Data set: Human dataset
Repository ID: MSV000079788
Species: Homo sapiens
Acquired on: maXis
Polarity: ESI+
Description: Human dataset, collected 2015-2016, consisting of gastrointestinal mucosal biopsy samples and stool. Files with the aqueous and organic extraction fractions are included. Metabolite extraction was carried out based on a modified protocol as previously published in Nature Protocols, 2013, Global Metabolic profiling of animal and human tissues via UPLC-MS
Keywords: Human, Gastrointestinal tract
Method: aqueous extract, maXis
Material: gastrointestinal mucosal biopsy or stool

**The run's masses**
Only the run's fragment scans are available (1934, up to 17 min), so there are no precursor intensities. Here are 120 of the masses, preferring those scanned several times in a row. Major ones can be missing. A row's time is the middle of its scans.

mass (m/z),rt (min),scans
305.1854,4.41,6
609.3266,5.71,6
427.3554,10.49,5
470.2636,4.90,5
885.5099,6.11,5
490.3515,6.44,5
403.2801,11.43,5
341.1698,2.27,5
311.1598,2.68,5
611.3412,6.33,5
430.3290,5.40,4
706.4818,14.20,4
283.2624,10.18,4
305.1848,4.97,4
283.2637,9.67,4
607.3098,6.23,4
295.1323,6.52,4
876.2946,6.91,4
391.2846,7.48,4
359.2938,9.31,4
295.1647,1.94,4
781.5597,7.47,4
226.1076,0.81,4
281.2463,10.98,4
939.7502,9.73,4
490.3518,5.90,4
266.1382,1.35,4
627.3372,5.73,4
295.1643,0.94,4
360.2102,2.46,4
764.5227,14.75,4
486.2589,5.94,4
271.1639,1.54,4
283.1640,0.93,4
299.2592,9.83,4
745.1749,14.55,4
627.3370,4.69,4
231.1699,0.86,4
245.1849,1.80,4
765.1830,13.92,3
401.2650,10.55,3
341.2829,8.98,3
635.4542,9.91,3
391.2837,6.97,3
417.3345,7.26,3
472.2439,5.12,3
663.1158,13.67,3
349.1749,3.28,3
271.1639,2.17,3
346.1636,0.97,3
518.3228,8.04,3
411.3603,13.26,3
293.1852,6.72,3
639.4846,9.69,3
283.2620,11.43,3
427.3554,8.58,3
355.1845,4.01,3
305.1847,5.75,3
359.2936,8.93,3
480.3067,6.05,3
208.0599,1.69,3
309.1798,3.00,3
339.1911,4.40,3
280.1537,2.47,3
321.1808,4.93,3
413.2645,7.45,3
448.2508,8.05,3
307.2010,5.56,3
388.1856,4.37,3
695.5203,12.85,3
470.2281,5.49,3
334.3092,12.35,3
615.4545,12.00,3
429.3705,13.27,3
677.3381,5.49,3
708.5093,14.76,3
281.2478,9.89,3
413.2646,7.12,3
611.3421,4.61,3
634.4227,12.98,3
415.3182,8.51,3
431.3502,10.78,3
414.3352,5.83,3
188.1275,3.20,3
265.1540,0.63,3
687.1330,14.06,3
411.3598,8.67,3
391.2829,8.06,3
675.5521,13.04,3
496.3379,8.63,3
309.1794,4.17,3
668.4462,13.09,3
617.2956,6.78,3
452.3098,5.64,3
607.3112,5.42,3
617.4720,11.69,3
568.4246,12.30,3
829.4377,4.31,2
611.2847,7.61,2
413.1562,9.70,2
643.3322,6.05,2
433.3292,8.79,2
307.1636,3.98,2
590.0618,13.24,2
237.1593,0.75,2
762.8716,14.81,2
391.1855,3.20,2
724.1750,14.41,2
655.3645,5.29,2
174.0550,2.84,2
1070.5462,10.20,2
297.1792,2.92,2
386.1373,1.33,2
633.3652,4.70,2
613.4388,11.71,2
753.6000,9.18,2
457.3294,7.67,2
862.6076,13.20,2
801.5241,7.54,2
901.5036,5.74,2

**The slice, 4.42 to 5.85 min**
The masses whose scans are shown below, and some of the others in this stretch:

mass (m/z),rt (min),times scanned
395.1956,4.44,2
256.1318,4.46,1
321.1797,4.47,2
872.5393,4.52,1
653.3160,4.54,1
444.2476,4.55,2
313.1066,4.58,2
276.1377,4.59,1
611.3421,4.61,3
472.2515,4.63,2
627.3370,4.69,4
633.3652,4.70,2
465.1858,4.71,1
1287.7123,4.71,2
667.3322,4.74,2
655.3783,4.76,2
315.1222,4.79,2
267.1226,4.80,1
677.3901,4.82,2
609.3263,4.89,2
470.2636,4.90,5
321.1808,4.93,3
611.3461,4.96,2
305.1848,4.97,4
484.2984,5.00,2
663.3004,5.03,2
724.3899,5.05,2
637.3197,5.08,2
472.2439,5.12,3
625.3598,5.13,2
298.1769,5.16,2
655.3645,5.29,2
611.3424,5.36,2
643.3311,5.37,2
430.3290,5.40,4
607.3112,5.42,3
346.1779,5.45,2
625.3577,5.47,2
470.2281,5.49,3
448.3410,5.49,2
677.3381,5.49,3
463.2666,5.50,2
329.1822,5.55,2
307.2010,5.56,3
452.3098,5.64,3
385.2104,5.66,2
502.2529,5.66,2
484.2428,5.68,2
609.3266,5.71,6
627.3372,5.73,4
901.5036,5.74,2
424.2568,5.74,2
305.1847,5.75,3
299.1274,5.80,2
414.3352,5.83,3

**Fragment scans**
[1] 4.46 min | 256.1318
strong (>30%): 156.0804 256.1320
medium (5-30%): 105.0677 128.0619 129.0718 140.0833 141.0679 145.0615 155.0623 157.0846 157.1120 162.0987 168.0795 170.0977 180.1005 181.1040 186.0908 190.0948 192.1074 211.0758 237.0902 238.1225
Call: Likely formula C16H17NO2 ([M+H]+, ion C16H18NO2+).
Peaks: m/z 128.0619 C10H8+•; m/z 156.0804 C11H10N+; m/z 186.0908 C12H12NO+ (loss of C4H6O); m/z 211.0758 C14H11O2+ (loss of C2H7N); m/z 238.1225 C16H16NO+ (loss of H2O); m/z 256.1320 precursor

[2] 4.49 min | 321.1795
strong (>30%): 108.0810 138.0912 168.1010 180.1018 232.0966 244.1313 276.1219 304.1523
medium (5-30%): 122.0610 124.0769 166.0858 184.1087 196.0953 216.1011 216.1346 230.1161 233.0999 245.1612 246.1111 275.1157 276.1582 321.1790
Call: Ion formula probably C17H25N2O4+.
Peaks: m/z 108.0810 C7H10N+; m/z 122.0610 C7H8NO+; m/z 138.0912 C8H12NO+; m/z 166.0858 C9H12NO2+; m/z 168.1010 C9H14NO2+; m/z 180.1018 C10H14NO2+; m/z 216.1011 C13H14NO2+; m/z 232.0966 C13H14NO3+ (loss of C4H11NO); m/z 275.1157 C15H17NO4+•; m/z 276.1219 C15H18NO4+ (loss of C2H7N); m/z 276.1582 C16H22NO3+ (loss of CH3NO); m/z 321.1790 precursor

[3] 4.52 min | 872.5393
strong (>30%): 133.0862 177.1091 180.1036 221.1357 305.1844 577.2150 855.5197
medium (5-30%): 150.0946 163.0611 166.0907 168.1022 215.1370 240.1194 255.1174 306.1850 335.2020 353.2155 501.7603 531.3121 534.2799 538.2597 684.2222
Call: Ion formula probably C38H82NO20+. This scan alone may not settle the call.

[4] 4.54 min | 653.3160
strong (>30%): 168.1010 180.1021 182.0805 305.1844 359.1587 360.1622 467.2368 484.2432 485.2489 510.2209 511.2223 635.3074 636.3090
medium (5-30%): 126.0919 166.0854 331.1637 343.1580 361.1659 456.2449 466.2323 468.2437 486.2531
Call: Precursor loses H2O to 635.3074. Tentative formulas, best first: C37H44F3N2O5+ 0.79; C34H45N4O9+ 0.19. If right, neutral C37H43F3N2O5, [M+H]+. If C37H44F3N2O5+: assigned product ions: 635.3074 C37H42F3N2O4+, 182.0805 C9H12NO3+, 168.1010 C9H14NO2+, 166.0854 C9H12NO2+, 126.0919 C7H12NO+.

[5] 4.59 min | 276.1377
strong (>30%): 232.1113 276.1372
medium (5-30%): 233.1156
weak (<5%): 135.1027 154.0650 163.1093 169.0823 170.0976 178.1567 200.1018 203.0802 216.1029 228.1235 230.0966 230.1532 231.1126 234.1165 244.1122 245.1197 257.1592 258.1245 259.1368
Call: Tentative formulas, best first: C19H18NO+ 0.96. If right, neutral C19H17NO, [M+H]+.

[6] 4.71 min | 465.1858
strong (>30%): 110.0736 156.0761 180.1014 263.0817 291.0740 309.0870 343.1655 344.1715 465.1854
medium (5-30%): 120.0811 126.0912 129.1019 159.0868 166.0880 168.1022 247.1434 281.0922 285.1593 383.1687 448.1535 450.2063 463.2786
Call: Fragments with one fitting formula: 156.0761 C6H10N3O2+, 120.0811 C8H10N+. Often a marker: 120.0811 (phenylalanine immonium); isomers are possible.

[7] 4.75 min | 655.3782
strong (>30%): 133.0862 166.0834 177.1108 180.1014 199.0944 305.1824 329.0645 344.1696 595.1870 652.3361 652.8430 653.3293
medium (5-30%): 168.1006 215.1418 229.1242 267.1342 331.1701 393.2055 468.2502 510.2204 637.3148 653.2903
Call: Fragments with one fitting formula: 133.0862 C6H13O3+. Often a marker: 133.0862 (polyethylene glycol unit); isomers are possible.

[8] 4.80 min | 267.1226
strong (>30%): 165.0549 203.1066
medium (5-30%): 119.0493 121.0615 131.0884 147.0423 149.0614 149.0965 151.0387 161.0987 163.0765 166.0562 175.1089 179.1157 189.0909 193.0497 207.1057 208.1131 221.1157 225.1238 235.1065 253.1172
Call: Precursor loses CH2O2 + H2O to 203.1066. Tentative formulas, best first: C14H19O5+ 0.82. If right, neutral C14H18O5, [M+H]+. If C14H19O5+: assigned product ions: 203.1066 C13H15O2+, 193.0497 C10H9O4+, 189.0909 C12H13O2+, 165.0549 C9H9O3+, 151.0387 C8H7O3+, 149.0965 C10H13O+, 119.0493 C8H7O+.

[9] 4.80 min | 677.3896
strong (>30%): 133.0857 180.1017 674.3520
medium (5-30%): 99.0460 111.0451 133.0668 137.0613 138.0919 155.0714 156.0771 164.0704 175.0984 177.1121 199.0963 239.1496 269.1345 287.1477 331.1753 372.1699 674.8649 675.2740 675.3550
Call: Fragments with one fitting formula: 138.0919 C8H12NO+.

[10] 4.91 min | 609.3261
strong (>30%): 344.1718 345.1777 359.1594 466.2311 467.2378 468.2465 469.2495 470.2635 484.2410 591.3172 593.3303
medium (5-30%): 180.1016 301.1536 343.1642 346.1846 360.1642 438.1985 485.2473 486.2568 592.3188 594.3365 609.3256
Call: Likely formula C33H44N4O7 ([M+H]+, ion C33H45N4O7+).

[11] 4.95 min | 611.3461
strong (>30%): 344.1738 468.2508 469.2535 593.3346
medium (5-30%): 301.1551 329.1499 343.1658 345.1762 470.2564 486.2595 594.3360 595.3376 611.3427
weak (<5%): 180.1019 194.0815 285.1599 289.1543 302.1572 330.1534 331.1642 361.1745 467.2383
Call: Likely formula C33H46N4O7 ([M+H]+, ion C33H47N4O7+). Class: Tetrapyrroles and derivatives.
Chance of each structure for C33H46N4O7 [M+H]+: CCC1C(C=C2NC(Cc3[nH]c(CC4NC(=O)C(C(C)O)=C4C)c(C)c3CCC(=O)O)=C(CCC(=O)O)C2C)NC(=O)C1C 6%; CC=C1C(O)NC(Cc2[nH]c(C=c3[nH]c(=C(O)C4NC(=O)C(C)C4CC)c(C)c3CCC(=O)O)c(CCC(=O)O)c2C)C1C 6%; none of these 88%
Peaks: m/z 180.1019 C10H14NO2+; m/z 194.0815 C10H12NO3+; m/z 301.1551 C17H21N2O3+; m/z 329.1499 C18H21N2O4+; m/z 343.1658 C19H23N2O4+; m/z 344.1738 C19H24N2O4+•; m/z 486.2595 C26H36N3O6+; m/z 593.3346 C33H45N4O6+ (loss of H2O); m/z 611.3427 precursor

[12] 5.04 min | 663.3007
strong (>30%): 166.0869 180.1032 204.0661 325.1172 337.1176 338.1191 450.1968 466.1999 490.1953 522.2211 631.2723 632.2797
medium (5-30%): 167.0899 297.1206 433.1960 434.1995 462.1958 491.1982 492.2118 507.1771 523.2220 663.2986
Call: Likely formula C35H42N4O9 ([M+H]+, ion C35H43N4O9+). Class: Tetrapyrroles and derivatives.
Chance of each structure for C35H42N4O9 [M+H]+: COC(=O)C1C(=O)c2c([nH]c(Cc3[nH]c(C=O)c(C)c3CCO)c2C)C1c1[nH]c(CC2NC(=O)C(CCO)=C2C)c(C)c1CCC(=O)O (in silico) 22%; none of these 78%
Peaks: m/z 166.0869 C9H12NO2+; m/z 204.0661 C11H10NO3+; m/z 325.1172 C18H17N2O4+; m/z 337.1176 C19H17N2O4+; m/z 433.1960 C22H29N2O7+; m/z 466.1999 C30H28NO4+; m/z 490.1953 C27H28N3O6+; m/z 492.2118 C27H30N3O6+; m/z 507.1771 C27H27N2O8+; m/z 522.2211 C28H32N3O7+; m/z 523.2220 C32H31N2O5+; m/z 663.2986 precursor

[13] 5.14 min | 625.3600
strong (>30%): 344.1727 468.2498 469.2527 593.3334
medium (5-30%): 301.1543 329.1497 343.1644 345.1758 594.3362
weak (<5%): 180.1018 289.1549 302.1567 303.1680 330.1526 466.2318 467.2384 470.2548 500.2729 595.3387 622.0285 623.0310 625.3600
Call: Likely formula C34H48N4O7 ([M+H]+, ion C34H49N4O7+). Class: Tetrapyrroles and derivatives.
Peaks: m/z 301.1543 C17H21N2O3+; m/z 329.1497 C18H21N2O4+; m/z 343.1644 C19H23N2O4+; m/z 344.1727 C19H24N2O4+•; m/z 468.2498 C26H34N3O5+; m/z 593.3334 C33H45N4O6+ (loss of CH4O); m/z 625.3600 precursor

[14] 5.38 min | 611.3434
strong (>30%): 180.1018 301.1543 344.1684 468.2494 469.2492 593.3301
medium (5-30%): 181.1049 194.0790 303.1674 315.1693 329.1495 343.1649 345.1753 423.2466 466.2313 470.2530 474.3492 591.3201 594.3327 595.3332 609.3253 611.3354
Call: Likely formula C33H46N4O7 ([M+H]+, ion C33H47N4O7+). Class: Tetrapyrroles and derivatives.
Chance of each structure for C33H46N4O7 [M+H]+: CCC1C(C=C2NC(Cc3[nH]c(CC4NC(=O)C(C(C)O)=C4C)c(C)c3CCC(=O)O)=C(CCC(=O)O)C2C)NC(=O)C1C 6%; CC=C1C(O)NC(Cc2[nH]c(C=c3[nH]c(=C(O)C4NC(=O)C(C)C4CC)c(C)c3CCC(=O)O)c(CCC(=O)O)c2C)C1C 6%; none of these 88%
Peaks: m/z 180.1018 C10H14NO2+; m/z 301.1543 C17H21N2O3+; m/z 315.1693 C18H23N2O3+; m/z 329.1495 C18H21N2O4+; m/z 343.1649 C19H23N2O4+; m/z 345.1753 C14H25N4O6+; m/z 423.2466 C22H35N2O6+; m/z 466.2313 C26H32N3O5+; m/z 468.2494 C26H34N3O5+; m/z 469.2492 C30H33N2O3+; m/z 474.3492 C31H44N3O+; m/z 593.3301 C33H45N4O6+ (loss of H2O)

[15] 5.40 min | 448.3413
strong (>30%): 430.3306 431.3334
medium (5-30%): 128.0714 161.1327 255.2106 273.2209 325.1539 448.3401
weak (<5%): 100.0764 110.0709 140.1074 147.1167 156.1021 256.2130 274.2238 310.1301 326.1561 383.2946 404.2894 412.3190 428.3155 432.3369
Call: Ion formula C27H46NO4+; adduct and structure open. Class: Steroids and steroid derivatives.
Peaks: m/z 128.0714 C6H10NO2+; m/z 156.1021 C8H14NO2+; m/z 161.1327 C12H17+; m/z 255.2106 C19H27+; m/z 273.2209 C19H29O+; m/z 430.3306 C27H44NO3+ (loss of H2O); m/z 448.3401 precursor

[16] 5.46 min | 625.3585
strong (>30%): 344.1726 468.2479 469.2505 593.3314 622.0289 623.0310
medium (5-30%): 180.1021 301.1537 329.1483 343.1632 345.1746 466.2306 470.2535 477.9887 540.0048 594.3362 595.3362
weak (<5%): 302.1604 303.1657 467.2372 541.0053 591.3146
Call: Likely formula C34H48N4O7 ([M+H]+, ion C34H49N4O7+).
Peaks: m/z 180.1021 C10H14NO2+; m/z 301.1537 C17H21N2O3+; m/z 303.1657 C12H23N4O5+; m/z 329.1483 C18H21N2O4+; m/z 343.1632 C16H25NO7+•; m/z 344.1726 C19H24N2O4+•; m/z 468.2479 C26H34N3O5+; m/z 593.3314 C33H45N4O6+ (loss of CH4O)

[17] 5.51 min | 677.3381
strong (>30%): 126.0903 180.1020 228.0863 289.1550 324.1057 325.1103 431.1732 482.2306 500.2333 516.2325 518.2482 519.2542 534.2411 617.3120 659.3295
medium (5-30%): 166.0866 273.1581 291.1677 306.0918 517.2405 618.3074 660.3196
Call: Formula C28H46F2N8O9 ([M+H]+), rings plus double bonds: 9. No structure assigned.
Peaks: m/z 180.1020 C10H14NO2+; m/z 228.0863 C10H14NO5+; m/z 617.3120 C27H43F2N6O8+ (loss of CH4N2O); m/z 618.3074 C26H42F2N7O8+ (loss of C2H5NO); m/z 659.3295 C28H45F2N8O8+ (loss of H2O); m/z 660.3196 C28H44F2N7O9+ (loss of NH3)

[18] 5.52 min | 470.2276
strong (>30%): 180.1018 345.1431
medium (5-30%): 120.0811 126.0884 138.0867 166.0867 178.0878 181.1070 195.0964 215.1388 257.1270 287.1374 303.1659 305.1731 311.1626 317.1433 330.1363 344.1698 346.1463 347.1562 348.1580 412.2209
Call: Ion formula probably C25H32N3O6+.
Peaks: m/z 120.0811 C8H10N+; m/z 138.0867 C3H12N3O3+; m/z 166.0867 C9H12NO2+; m/z 180.1018 C10H14NO2+; m/z 215.1388 C10H19N2O3+; m/z 257.1270 C15H17N2O2+; m/z 287.1374 C16H19N2O3+; m/z 345.1431 C18H21N2O5+; m/z 412.2209 C23H30N3O4+ (loss of C2H2O2)

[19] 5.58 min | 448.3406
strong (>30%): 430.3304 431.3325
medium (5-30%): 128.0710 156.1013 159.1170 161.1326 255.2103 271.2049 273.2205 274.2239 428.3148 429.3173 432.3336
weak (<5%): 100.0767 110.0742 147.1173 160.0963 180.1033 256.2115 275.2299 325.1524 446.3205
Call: Ion formula C27H46NO4+; adduct and structure open. Class: Steroids and steroid derivatives.
Peaks: m/z 128.0710 C6H10NO2+; m/z 147.1173 C11H15+; m/z 156.1013 C8H14NO2+; m/z 159.1170 C12H15+; m/z 160.0963 C7H14NO3+; m/z 161.1326 C12H17+; m/z 255.2103 C19H27+; m/z 271.2049 C19H27O+; m/z 273.2205 C19H29O+; m/z 430.3304 C27H44NO3+ (loss of H2O)

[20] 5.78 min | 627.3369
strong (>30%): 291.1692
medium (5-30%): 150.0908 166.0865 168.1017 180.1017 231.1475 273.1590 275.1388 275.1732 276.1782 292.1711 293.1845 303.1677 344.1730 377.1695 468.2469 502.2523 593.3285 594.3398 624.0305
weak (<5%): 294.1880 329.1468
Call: Likely formula C33H46N4O8 ([M+H]+, ion C33H47N4O8+). Class: Tetrapyrroles and derivatives.
Peaks: m/z 150.0908 C9H12NO+; m/z 166.0865 C9H12NO2+; m/z 168.1017 C9H14NO2+; m/z 180.1017 C10H14NO2+; m/z 273.1590 C16H21N2O2+; m/z 275.1388 C15H19N2O3+; m/z 291.1692 C16H23N2O3+; m/z 293.1845 C16H25N2O3+; m/z 377.1695 C19H25N2O6+; m/z 502.2523 C26H36N3O7+

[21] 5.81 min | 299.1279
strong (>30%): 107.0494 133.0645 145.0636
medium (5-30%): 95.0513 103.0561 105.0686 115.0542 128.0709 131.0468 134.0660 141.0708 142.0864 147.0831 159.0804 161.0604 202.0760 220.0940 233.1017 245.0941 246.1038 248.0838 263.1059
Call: Ion formula C18H19O4+; adduct and structure open.
Chance of each structure for C18H18O4 [M+H]+: Enterolactone, O=C1OCC(Cc2cccc(O)c2)C1Cc1cccc(O)c1 26%; 3,4-bis[(4-hydroxyphenyl)methyl]oxolan-2-one, O=C1OCC(Cc2ccc(O)cc2)C1Cc1ccc(O)cc1 8%; none of these 66%
Peaks: m/z 107.0494 C7H7O+; m/z 115.0542 C9H7+; m/z 133.0645 C9H9O+; m/z 141.0708 C11H9+; m/z 159.0804 C11H11O+; m/z 161.0604 C10H9O2+; m/z 263.1059 C18H15O2+ (loss of 2 H2O)

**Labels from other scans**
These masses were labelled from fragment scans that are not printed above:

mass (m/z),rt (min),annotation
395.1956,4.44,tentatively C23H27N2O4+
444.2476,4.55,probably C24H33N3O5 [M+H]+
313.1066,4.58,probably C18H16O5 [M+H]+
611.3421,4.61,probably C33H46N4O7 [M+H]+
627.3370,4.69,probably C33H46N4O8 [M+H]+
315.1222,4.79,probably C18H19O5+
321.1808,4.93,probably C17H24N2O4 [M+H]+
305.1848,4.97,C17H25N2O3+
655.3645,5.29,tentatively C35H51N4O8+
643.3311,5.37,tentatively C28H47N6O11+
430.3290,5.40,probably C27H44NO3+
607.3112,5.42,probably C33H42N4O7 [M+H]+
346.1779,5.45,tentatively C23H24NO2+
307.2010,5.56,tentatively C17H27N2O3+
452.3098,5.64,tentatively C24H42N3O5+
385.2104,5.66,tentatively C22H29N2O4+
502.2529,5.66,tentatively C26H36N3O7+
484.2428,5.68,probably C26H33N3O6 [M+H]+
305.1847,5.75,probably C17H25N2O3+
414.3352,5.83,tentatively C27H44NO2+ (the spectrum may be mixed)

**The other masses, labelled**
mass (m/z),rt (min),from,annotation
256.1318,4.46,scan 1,probably C16H17NO2 [M+H]+
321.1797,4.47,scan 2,tentatively C17H25N2O4+
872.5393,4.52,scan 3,tentatively C38H82NO20+
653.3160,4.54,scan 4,no label
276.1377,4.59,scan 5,no label
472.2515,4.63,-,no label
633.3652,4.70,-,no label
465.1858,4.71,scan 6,no label
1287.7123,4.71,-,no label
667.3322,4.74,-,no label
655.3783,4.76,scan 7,no label
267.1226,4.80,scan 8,no label
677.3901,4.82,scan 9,no label
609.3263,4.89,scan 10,probably C33H44N4O7 [M+H]+
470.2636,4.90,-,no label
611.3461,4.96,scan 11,probably C33H46N4O7 [M+H]+
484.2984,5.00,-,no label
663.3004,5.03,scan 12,probably C35H42N4O9 [M+H]+
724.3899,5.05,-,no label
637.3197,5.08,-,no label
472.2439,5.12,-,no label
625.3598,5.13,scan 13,probably C34H48N4O7 [M+H]+
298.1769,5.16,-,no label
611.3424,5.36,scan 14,probably C33H46N4O7 [M+H]+
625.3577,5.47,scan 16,probably C34H48N4O7 [M+H]+
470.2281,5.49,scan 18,tentatively C25H32N3O6+
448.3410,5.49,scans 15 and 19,C27H46NO4+
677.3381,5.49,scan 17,probably C28H46F2N8O9 [M+H]+
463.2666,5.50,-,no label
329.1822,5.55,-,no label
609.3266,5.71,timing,probably [M+H-H2O]+ of the molecule that gives 627.3372 (C33H46N4O8)
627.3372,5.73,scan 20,probably C33H46N4O8 [M+H]+
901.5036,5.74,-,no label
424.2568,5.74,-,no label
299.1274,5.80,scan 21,C18H19O4+

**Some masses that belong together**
- At 5.73 min, 2 masses probably come from one molecule, C33H46N4O8: 627.3372 [M+H]+ and 609.3266 [M+H-H2O]+.